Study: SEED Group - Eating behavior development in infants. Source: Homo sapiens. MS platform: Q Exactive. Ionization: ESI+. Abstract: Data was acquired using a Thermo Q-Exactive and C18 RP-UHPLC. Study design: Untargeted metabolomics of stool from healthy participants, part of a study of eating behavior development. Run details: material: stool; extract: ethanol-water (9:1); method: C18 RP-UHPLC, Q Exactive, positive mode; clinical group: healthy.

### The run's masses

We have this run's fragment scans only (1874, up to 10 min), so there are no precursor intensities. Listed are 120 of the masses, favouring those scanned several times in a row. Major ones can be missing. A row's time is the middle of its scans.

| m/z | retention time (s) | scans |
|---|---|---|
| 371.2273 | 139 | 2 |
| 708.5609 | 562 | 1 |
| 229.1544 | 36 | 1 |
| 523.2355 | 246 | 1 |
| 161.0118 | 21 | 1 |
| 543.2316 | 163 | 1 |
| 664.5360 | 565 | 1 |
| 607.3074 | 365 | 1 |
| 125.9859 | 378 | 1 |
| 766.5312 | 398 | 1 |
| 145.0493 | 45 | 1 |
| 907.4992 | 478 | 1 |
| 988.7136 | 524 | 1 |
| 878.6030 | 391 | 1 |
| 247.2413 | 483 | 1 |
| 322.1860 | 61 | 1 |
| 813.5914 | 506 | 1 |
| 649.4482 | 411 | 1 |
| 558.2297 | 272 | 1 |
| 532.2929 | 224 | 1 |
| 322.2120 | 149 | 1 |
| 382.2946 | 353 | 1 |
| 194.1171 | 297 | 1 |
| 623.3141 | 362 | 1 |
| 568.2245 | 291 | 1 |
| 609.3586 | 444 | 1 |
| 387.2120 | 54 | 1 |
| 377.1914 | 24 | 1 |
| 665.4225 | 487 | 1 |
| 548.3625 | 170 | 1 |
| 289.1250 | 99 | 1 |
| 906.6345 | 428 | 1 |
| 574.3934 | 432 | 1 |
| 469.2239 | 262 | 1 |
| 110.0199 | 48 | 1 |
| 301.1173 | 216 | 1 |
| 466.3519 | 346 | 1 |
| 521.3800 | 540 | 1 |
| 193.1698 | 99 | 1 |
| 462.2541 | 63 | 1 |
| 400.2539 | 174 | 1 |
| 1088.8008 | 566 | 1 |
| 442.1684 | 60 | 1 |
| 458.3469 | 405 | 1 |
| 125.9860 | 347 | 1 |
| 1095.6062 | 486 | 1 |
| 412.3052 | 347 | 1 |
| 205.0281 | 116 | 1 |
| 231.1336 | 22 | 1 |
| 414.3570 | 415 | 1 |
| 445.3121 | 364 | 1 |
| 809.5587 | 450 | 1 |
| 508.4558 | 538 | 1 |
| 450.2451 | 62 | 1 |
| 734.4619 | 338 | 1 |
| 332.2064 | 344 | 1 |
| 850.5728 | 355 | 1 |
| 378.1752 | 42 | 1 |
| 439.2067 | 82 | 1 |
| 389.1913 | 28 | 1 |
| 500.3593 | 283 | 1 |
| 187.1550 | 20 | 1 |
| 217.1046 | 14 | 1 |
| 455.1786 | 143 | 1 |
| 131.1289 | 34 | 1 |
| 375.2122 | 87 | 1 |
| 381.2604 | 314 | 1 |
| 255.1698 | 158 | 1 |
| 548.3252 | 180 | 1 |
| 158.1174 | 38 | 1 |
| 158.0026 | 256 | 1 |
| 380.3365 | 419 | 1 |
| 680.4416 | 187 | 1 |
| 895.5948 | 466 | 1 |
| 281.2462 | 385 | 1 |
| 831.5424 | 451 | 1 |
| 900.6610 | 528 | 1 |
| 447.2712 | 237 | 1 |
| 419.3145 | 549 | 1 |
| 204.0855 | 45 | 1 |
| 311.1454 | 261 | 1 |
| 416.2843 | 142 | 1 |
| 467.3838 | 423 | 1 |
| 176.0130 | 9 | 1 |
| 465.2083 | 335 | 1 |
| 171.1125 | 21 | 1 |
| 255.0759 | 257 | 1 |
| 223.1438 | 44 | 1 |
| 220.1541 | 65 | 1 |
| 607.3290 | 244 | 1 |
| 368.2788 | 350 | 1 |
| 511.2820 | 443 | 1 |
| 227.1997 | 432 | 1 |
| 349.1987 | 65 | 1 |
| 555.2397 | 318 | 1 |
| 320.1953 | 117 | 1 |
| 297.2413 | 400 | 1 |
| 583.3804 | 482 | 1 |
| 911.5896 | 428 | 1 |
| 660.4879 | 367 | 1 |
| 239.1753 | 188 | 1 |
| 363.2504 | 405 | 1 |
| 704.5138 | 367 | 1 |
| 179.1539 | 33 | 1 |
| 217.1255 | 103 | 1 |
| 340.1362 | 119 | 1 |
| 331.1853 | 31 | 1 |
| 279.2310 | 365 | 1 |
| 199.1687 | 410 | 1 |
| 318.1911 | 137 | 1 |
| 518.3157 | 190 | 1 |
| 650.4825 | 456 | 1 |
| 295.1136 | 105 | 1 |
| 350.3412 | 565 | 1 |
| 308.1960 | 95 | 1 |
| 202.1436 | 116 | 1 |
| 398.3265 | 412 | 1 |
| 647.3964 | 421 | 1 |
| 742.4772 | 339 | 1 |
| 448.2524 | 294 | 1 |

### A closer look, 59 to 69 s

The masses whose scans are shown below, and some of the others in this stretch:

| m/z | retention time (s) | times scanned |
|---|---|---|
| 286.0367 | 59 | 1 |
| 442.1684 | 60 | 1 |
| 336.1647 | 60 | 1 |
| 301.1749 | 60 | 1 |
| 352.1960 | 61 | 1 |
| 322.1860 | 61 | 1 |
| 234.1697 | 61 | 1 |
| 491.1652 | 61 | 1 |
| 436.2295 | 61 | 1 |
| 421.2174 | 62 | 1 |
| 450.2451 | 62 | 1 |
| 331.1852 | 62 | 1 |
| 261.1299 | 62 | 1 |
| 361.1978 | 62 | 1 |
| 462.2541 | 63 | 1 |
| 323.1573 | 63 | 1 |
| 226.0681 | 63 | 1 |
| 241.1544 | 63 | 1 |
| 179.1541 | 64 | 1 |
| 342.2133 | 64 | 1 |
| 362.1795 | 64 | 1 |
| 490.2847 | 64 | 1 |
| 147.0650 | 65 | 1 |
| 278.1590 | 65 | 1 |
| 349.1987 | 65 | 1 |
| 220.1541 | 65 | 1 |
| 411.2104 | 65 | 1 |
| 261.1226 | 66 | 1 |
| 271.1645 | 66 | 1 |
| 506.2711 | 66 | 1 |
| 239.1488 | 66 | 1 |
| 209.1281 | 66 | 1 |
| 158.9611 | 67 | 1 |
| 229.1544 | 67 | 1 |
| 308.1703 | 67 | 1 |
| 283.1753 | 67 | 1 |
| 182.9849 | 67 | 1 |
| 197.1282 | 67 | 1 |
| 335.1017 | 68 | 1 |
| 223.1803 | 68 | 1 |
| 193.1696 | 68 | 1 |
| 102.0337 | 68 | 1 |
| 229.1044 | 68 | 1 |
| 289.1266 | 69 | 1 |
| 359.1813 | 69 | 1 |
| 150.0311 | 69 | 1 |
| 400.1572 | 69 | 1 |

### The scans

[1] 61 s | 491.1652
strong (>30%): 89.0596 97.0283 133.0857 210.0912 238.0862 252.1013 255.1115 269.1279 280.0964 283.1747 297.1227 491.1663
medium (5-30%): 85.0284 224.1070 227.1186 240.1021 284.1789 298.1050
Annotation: By mass alone: 89.0596 C4H9O2+, 85.0284 C4H5O2+.

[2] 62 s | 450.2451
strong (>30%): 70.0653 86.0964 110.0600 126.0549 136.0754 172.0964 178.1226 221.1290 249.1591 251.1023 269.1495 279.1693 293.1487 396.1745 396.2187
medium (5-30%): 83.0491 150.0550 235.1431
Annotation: By mass alone: 86.0964 C5H12N+, 70.0653 C4H8N+.

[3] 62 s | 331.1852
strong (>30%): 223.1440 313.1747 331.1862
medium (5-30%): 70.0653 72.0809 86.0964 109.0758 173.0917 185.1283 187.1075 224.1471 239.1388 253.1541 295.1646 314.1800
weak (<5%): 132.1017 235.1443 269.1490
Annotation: Best ion formula, uncertain: C15H27N2O6+. (p = 0.83).
Peak assignments:
- 70.0653 C4H8N+
- 72.0809 C4H10N+
- 86.0964 C5H12N+
- 109.0758 C6H9N2+
- 132.1017 C6H14NO2+
- 173.0917 C7H13N2O3+
- 185.1283 C9H17N2O2+
- 187.1075 C8H15N2O3+
- 223.1440 C12H19N2O2+
- 235.1443 C13H19N2O2+
- 239.1388 C12H19N2O3+ (loss of C3H8O3)
- 253.1541 C13H21N2O3+ (loss of C2H6O3)
- 269.1490 C13H21N2O4+ (loss of C2H6O2)
- 295.1646 C15H23N2O4+ (loss of 2 H2O)
- 313.1747 C15H25N2O5+ (loss of H2O)
- 331.1862 C15H27N2O6+ (precursor)

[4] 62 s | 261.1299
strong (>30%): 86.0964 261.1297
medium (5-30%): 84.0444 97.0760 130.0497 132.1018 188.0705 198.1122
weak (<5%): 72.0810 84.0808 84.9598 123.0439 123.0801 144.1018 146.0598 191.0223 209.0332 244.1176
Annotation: No annotation.

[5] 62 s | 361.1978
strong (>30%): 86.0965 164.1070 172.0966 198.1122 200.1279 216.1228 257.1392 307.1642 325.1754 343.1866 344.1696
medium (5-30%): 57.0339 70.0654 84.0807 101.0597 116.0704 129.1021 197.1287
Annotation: Best ion formula, uncertain: C16H29N2O7+. This scan alone may not settle the call. (p = 0.80).
Peak assignments:
- 57.0339 C3H5O+
- 70.0654 C4H8N+
- 84.0807 C5H10N+
- 86.0965 C5H12N+
- 101.0597 C5H9O2+
- 116.0704 C5H10NO2+
- 129.1021 C6H13N2O+
- 164.1070 C10H14NO+
- 172.0966 C8H14NO3+
- 197.1287 C10H17N2O2+
- 198.1122 C10H16NO3+
- 200.1279 C10H18NO3+
- 216.1228 C10H18NO4+
- 257.1392 C13H21O5+
- 307.1642 C16H23N2O4+ (loss of 3 H2O)
- 325.1754 C16H25N2O5+ (loss of 2 H2O)
- 343.1866 C16H27N2O6+ (loss of H2O)
- 344.1696 C16H26NO7+ (loss of NH3)

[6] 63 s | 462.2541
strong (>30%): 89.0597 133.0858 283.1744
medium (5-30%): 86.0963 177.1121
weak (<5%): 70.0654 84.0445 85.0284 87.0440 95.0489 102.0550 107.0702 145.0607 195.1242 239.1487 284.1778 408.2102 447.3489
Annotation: Ion C18H40NO12+, likely [M+NH4]+ of C18H36O12; structure open. (p = 0.98). Likely class: Organooxygen compounds.
Peak assignments:
- 89.0597 C4H9O2+
- 177.1121 C8H17O4+
- 239.1487 C10H23O6+
- 283.1744 C12H27O7+
Possible structures for C18H36O12 [M+NH4]+ (probability):
- OCCOCCOCCOCCOCCOCCOC1OC(CO)C(O)C(O)C1O (in silico), p=0.20
- none of these, p=0.80

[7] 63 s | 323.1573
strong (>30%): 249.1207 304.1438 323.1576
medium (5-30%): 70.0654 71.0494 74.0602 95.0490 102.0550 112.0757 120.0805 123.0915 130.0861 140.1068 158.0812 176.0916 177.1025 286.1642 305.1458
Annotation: Best ion formula, uncertain: C16H23N2O5+. This scan alone may not settle the call. (p = 0.62).
Peak assignments:
- 70.0654 C4H8N+
- 71.0494 C4H7O+
- 74.0602 C3H8NO+
- 95.0490 C6H7O+
- 102.0550 C4H8NO2+
- 112.0757 C6H10NO+
- 120.0805 C8H10N+
- 123.0915 C7H11N2+
- 130.0861 C6H12NO2+
- 140.1068 C8H14NO+
- 158.0812 C7H12NO3+
- 176.0916 C7H14NO4+
- 177.1025 C10H13N2O+
- 323.1576 C16H23N2O5+ (precursor)

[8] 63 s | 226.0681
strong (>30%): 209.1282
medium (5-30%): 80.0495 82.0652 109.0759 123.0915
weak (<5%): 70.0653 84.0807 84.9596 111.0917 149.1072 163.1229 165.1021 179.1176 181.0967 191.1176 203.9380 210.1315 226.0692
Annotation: By mass alone: 82.0652 C5H8N+, 80.0495 C5H6N+.

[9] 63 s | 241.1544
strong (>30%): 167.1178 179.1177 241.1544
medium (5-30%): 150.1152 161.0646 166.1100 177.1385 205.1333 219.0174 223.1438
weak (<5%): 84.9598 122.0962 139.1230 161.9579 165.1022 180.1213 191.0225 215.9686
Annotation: Ion C12H21N2O3+, likely [M+H]+ of C12H20N2O3; structure open. (p = 0.76).
Peak assignments:
- 122.0962 C8H12N+
- 167.1178 C9H15N2O+ (loss of C3H6O2)
- 177.1385 C11H17N2+ (loss of CH2O2 + H2O)
- 179.1177 C10H15N2O+ (loss of C2H6O2)
- 205.1333 C12H17N2O+ (loss of 2 H2O)
- 223.1438 C12H19N2O2+ (loss of H2O)
- 241.1544 C12H21N2O3+ (precursor)

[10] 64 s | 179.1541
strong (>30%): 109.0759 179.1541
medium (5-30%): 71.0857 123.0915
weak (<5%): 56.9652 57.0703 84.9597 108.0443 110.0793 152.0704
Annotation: Ion C11H19N2+, likely [M+H]+ of C11H18N2; structure open. (p = 0.72).
Peak assignments:
- 71.0857 C5H11+
- 109.0759 C6H9N2+ (loss of C5H10)
- 123.0915 C7H11N2+ (loss of C4H8)
- 179.1541 C11H19N2+ (precursor)

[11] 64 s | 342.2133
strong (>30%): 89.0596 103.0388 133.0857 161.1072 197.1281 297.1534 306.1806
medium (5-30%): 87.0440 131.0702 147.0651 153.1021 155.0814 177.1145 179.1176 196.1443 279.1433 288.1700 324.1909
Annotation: Best ion formula, uncertain: C14H32NO8+. This scan alone may not settle the call.

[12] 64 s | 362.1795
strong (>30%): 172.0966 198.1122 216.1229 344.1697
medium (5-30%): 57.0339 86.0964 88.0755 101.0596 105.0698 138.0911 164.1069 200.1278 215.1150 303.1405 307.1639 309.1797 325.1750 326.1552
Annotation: Ion C16H28NO8+, likely [M+H]+ of C16H27NO8; structure open. (p = 0.75).
Peak assignments:
- 57.0339 C3H5O+
- 86.0964 C5H12N+
- 88.0755 C4H10NO+
- 101.0596 C5H9O2+
- 105.0698 C8H9+
- 138.0911 C8H12NO+
- 164.1069 C10H14NO+
- 172.0966 C8H14NO3+
- 198.1122 C10H16NO3+
- 200.1278 C10H18NO3+
- 216.1229 C10H18NO4+
- 344.1697 C16H26NO7+ (loss of H2O)

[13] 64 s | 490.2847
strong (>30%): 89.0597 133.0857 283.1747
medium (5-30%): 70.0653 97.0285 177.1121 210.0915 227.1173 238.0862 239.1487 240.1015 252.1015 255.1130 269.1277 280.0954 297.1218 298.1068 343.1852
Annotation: By mass alone: 97.0285 C5H5O2+, 89.0597 C4H9O2+, 70.0653 C4H8N+.

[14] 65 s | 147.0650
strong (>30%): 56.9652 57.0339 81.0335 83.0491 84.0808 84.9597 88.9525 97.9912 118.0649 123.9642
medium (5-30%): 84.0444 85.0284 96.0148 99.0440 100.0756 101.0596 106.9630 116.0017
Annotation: Mass differences fit CH2O2 to 101.0596, CH2O2 + H2O to 83.0491. By mass alone: 85.0284 C4H5O2+, 84.0808 C5H10N+, 84.0444 C4H6NO+, 57.0339 C3H5O+.

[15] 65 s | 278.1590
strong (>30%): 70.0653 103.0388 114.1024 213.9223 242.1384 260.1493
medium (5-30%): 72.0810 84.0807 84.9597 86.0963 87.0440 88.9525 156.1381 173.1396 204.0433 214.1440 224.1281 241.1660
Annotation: Ion C12H24NO6+, likely [M+H]+ of C12H23NO6; structure open. (p = 0.72).
Peak assignments:
- 70.0653 C4H8N+
- 72.0810 C4H10N+
- 84.0807 C5H10N+
- 86.0963 C5H12N+
- 87.0440 C4H7O2+
- 103.0388 C4H7O3+
- 156.1381 C9H18NO+
- 214.1440 C11H20NO3+ (loss of CH2O2 + H2O)
- 224.1281 C12H18NO3+ (loss of 3 H2O)
- 242.1384 C12H20NO4+ (loss of 2 H2O)
- 260.1493 C12H22NO5+ (loss of H2O)
Possible structures for C12H23NO6 [M+H]+ (probability):
- O=C(O)CCCCCN1CC(O)C(O)C(O)C1CO, p=0.21
- beta-anthropyranose, COC1C(O)OC(C)C(NC(=O)CC(C)(C)O)C1O, p=0.12
- none of these, p=0.67

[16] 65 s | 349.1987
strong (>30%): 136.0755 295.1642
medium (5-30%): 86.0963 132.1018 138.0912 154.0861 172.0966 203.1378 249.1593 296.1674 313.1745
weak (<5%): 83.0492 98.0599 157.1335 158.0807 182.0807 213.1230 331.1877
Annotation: Best ion formula, uncertain: C20H29O5+. The call may need more than this one scan.

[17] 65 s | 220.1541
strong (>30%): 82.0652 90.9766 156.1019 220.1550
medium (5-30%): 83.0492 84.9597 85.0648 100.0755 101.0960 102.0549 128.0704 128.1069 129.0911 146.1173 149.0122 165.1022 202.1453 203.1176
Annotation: Composition C10H22NO4+; not identified further. (p = 0.93).
Peak assignments:
- 82.0652 C5H8N+
- 83.0492 C5H7O+
- 85.0648 C5H9O+
- 100.0755 C5H10NO+
- 101.0960 C6H13O+
- 102.0549 C4H8NO2+
- 128.1069 C7H14NO+ (loss of C3H8O3)
- 129.0911 C7H13O2+ (loss of C3H9NO2)
- 146.1173 C7H16NO2+ (loss of C3H6O2)
- 156.1019 C8H14NO2+
- 220.1550 C10H22NO4+ (precursor)
Possible structures (probability):
- Miglustat, CCCCN1CC(O)C(O)C(O)C1CO as [M+H]+, p=0.26
- 1,4-Butanediol diglycidyl ether, C(CCOCC1CO1)COCC1CO1 as [M+NH4]+, p=0.07
- none of these, p=0.67

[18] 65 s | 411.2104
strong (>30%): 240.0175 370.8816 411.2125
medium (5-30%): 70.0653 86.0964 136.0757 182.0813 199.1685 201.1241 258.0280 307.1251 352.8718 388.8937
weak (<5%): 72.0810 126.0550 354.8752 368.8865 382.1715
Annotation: By mass alone: 136.0757 C8H10NO+, 126.0550 C6H8NO2+, 86.0964 C5H12N+, 72.0810 C4H10N+, 70.0653 C4H8N+.

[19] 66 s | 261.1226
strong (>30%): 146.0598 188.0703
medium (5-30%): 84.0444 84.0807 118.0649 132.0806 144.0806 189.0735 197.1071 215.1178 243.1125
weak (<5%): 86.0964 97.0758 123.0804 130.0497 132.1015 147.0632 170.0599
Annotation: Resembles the [M+H]+ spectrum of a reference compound (CCC(C)C(NC(Cc1c[nH]c2ccccc12)C(=O)O)C(=O)O, m/z 319.1652); the precursor differs by -C3H6O. Ion C14H17N2O3+, neutral C14H16N2O3. The scaffold is a hypothesis.
Peak assignments:
- 84.0444 C4H6NO+
- 86.0964 C5H12N+
- 118.0649 C8H8N+
- 132.0806 C9H10N+
- 144.0806 C10H10N+
- 146.0598 C9H8NO+
- 170.0599 C11H8NO+ (loss of C3H9NO2)
- 188.0703 C11H10NO2+ (loss of C3H7NO)
- 215.1178 C13H15N2O+ (loss of CH2O2)

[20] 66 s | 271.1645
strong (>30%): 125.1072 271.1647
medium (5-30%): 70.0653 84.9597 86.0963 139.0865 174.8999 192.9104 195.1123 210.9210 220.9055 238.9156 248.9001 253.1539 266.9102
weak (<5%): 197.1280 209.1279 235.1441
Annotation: Best ion formula, uncertain: C13H23N2O4+. This scan alone may not settle the call. (p = 0.74).
Peak assignments:
- 70.0653 C4H8N+
- 86.0963 C5H12N+
- 125.1072 C7H13N2+
- 139.0865 C7H11N2O+
- 195.1123 C10H15N2O2+ (loss of C3H8O2)
- 197.1280 C10H17N2O2+ (loss of C3H6O2)
- 209.1279 C11H17N2O2+ (loss of C2H6O2)
- 235.1441 C13H19N2O2+ (loss of 2 H2O)
- 253.1539 C13H21N2O3+ (loss of H2O)
- 271.1647 C13H23N2O4+ (precursor)

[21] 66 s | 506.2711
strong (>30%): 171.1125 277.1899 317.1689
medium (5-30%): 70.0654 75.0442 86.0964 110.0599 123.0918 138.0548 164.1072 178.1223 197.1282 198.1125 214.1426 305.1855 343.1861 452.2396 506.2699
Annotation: Mass differences fit 3 H2O to 452.2396. By mass alone: 164.1072 C10H14NO+, 123.0918 C7H11N2+, 86.0964 C5H12N+, 75.0442 C3H7O2+, 70.0654 C4H8N+.

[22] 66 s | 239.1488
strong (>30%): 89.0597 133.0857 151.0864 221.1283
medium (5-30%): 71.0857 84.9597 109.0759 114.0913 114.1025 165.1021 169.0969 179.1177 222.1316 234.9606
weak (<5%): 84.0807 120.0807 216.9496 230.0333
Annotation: [M+H]+ of C10H22O6; a weak lead is pentaethylene glycol, OCCOCCOCCOCCOCCO or something close to it.

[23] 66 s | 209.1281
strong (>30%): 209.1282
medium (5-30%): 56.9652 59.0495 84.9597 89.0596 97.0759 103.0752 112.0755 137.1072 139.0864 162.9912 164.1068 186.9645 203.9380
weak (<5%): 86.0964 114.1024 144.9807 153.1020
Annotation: Best ion formula, uncertain: C11H17N2O2+. (p = 0.57).
Peak assignments:
- 59.0495 C3H7O+
- 86.0964 C5H12N+
- 97.0759 C5H9N2+
- 103.0752 C5H11O2+
- 112.0755 C6H10NO+ (loss of C5H7NO)
- 137.1072 C8H13N2+ (loss of C3H4O2)
- 139.0864 C7H11N2O+ (loss of C4H6O)
- 153.1020 C8H13N2O+ (loss of C3H4O)
- 164.1068 C10H14NO+ (loss of CH3NO)
- 209.1282 C11H17N2O2+ (precursor)

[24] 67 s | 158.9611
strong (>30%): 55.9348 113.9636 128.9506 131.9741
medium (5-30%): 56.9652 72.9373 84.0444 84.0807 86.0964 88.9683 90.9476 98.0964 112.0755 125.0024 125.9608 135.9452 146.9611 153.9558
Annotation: Reads as inorganic or metal-containing ion. (p = 0.80)

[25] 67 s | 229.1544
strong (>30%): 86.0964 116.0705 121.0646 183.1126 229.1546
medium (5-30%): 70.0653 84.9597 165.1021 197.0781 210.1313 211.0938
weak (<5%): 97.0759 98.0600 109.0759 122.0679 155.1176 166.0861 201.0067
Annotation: Ion C11H21N2O3+, likely [M+H]+ of C11H20N2O3; structure open. (p = 0.96). Likely class: Carboxylic acids and derivatives.
Peak assignments:
- 70.0653 C4H8N+
- 86.0964 C5H12N+
- 98.0600 C5H8NO+
- 109.0759 C6H9N2+
- 116.0705 C5H10NO2+
- 121.0646 C8H9O+
- 165.1021 C9H13N2O+
- 166.0861 C9H12NO2+
- 183.1126 C9H15N2O2+ (loss of C2H6O)
- 229.1546 C11H21N2O3+ (precursor)
Possible structures for C11H20N2O3 [M+H]+ (probability):
- Leucylproline, CC(C)CC(N)C(=O)N1CCCC1C(=O)O, p=0.16
- H-Ile-Pro-OH, CCC(C)C(N)C(=O)N1CCCC1C(=O)O, p=0.09
- none of these, p=0.75

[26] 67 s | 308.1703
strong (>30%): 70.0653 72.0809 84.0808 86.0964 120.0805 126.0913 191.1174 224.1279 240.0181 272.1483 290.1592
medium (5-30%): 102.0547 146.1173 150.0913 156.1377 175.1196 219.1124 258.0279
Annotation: Candidate ion formulas, none certain: C13H26NO7+, score 0.80. Top candidate: [M+H]+ of C13H25NO7. If C13H26NO7+: fragment formulas: 290.1592 C13H24NO6+, 272.1483 C13H22NO5+, 224.1279 C12H18NO3+, 156.1377 C9H18NO+, 150.0913 C9H12NO+, 146.1173 C7H16NO2+, 126.0913 C7H12NO+, 120.0805 C8H10N+, 102.0547 C4H8NO2+, 86.0964 C5H12N+, 84.0808 C5H10N+, 72.0809 C4H10N+, 70.0653 C4H8N+. Mass differences fit H2O to 290.1592, C6H10O5 to 146.1173.

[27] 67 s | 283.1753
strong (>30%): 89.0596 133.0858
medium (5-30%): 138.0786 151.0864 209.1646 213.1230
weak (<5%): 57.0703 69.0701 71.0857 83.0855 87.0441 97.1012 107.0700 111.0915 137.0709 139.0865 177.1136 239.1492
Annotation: Composition C12H27O7+; not identified further. (p = 1.00). Likely class: Organooxygen compounds.
Peak assignments:
- 71.0857 C5H11+
- 89.0596 C4H9O2+

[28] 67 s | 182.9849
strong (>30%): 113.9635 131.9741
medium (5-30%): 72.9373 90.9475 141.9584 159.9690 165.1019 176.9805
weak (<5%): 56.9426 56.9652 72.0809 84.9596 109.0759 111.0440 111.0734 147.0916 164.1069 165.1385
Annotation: Reads as inorganic or metal-containing ion. (p = 0.80)

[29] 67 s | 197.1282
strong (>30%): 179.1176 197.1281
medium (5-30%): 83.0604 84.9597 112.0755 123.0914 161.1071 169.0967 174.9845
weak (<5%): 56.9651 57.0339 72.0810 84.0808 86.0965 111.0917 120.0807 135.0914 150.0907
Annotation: Composition C10H17N2O2+; not identified further. (p = 1.00).
Peak assignments:
- 57.0339 C3H5O+
- 72.0810 C4H10N+
- 83.0604 C4H7N2+
- 84.0808 C5H10N+
- 86.0965 C5H12N+
- 111.0917 C6H11N2+ (loss of C4H6O2)
- 112.0755 C6H10NO+ (loss of C4H7NO)
- 120.0807 C8H10N+ (loss of C2H7NO2)
- 123.0914 C7H11N2+ (loss of C3H6O2)
- 135.0914 C8H11N2+ (loss of C2H6O2)
- 150.0907 C9H12NO+ (loss of CH5NO)
- 161.1071 C10H13N2+ (loss of 2 H2O)
- 169.0967 C8H13N2O2+ (loss of C2H4)
- 179.1176 C10H15N2O+ (loss of H2O)
- 197.1281 C10H17N2O2+ (precursor)

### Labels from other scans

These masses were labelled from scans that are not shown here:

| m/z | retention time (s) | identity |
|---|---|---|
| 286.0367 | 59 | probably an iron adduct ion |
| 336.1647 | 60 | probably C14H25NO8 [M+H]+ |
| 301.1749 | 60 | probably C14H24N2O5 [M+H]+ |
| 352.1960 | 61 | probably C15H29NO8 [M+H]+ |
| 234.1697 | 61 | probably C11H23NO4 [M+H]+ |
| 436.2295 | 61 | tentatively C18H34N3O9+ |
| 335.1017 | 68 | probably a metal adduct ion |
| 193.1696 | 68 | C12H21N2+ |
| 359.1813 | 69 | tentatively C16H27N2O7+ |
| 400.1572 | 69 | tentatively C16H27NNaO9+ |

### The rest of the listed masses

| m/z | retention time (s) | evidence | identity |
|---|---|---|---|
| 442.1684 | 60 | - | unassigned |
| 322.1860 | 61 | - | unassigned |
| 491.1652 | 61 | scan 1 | unassigned |
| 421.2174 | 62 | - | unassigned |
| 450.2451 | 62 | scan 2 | unassigned |
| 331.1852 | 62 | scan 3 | tentatively C15H27N2O6+ |
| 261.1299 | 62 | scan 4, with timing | probably [M+Na]+ of the molecule that gives 239.1488 (tentatively pentaethylene glycol or an isomer), usually a lab contaminant |
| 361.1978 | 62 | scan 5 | tentatively C16H29N2O7+ |
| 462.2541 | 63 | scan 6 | probably C18H36O12 [M+NH4]+ |
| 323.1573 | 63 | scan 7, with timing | tentatively C16H23N2O5+, though it may just be [M+Na]+ of the molecule that gives 301.1749 (C14H24N2O5) |
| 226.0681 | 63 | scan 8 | unassigned |
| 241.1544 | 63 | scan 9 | probably C12H20N2O3 [M+H]+ |
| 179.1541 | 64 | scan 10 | probably C11H18N2 [M+H]+ |
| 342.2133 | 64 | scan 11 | tentatively C14H32NO8+ |
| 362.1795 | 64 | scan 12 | probably C16H27NO8 [M+H]+ |
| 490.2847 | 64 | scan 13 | unassigned |
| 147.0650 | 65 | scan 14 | unassigned |
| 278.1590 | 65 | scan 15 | probably C12H23NO6 [M+H]+ |
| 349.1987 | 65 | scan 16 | tentatively C20H29O5+ |
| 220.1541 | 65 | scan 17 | C10H22NO4+ |
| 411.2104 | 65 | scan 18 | unassigned |
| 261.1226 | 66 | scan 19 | probably C14H16N2O3 [M+H]+ |
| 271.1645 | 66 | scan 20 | tentatively C13H23N2O4+ |
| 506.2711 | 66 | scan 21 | unassigned |
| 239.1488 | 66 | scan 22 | tentatively pentaethylene glycol or an isomer, C10H22O6 [M+H]+, usually a lab contaminant |
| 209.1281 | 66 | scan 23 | tentatively C11H17N2O2+ |
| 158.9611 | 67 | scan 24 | probably an inorganic or metal-containing ion |
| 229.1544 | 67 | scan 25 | probably C11H20N2O3 [M+H]+ |
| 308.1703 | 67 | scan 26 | unassigned |
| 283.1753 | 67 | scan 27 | C12H27O7+ |
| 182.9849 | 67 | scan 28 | probably an inorganic or metal-containing ion |
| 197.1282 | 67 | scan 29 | C10H17N2O2+ |
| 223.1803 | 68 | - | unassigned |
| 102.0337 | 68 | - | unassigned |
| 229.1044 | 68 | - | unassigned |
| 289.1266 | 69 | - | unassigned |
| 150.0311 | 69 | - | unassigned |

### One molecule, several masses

- At 66 s, 2 masses probably come from one molecule, tentatively pentaethylene glycol or an isomer (C10H22O6), usually a lab contaminant: 239.1488 [M+H]+ and 261.1299 [M+Na]+.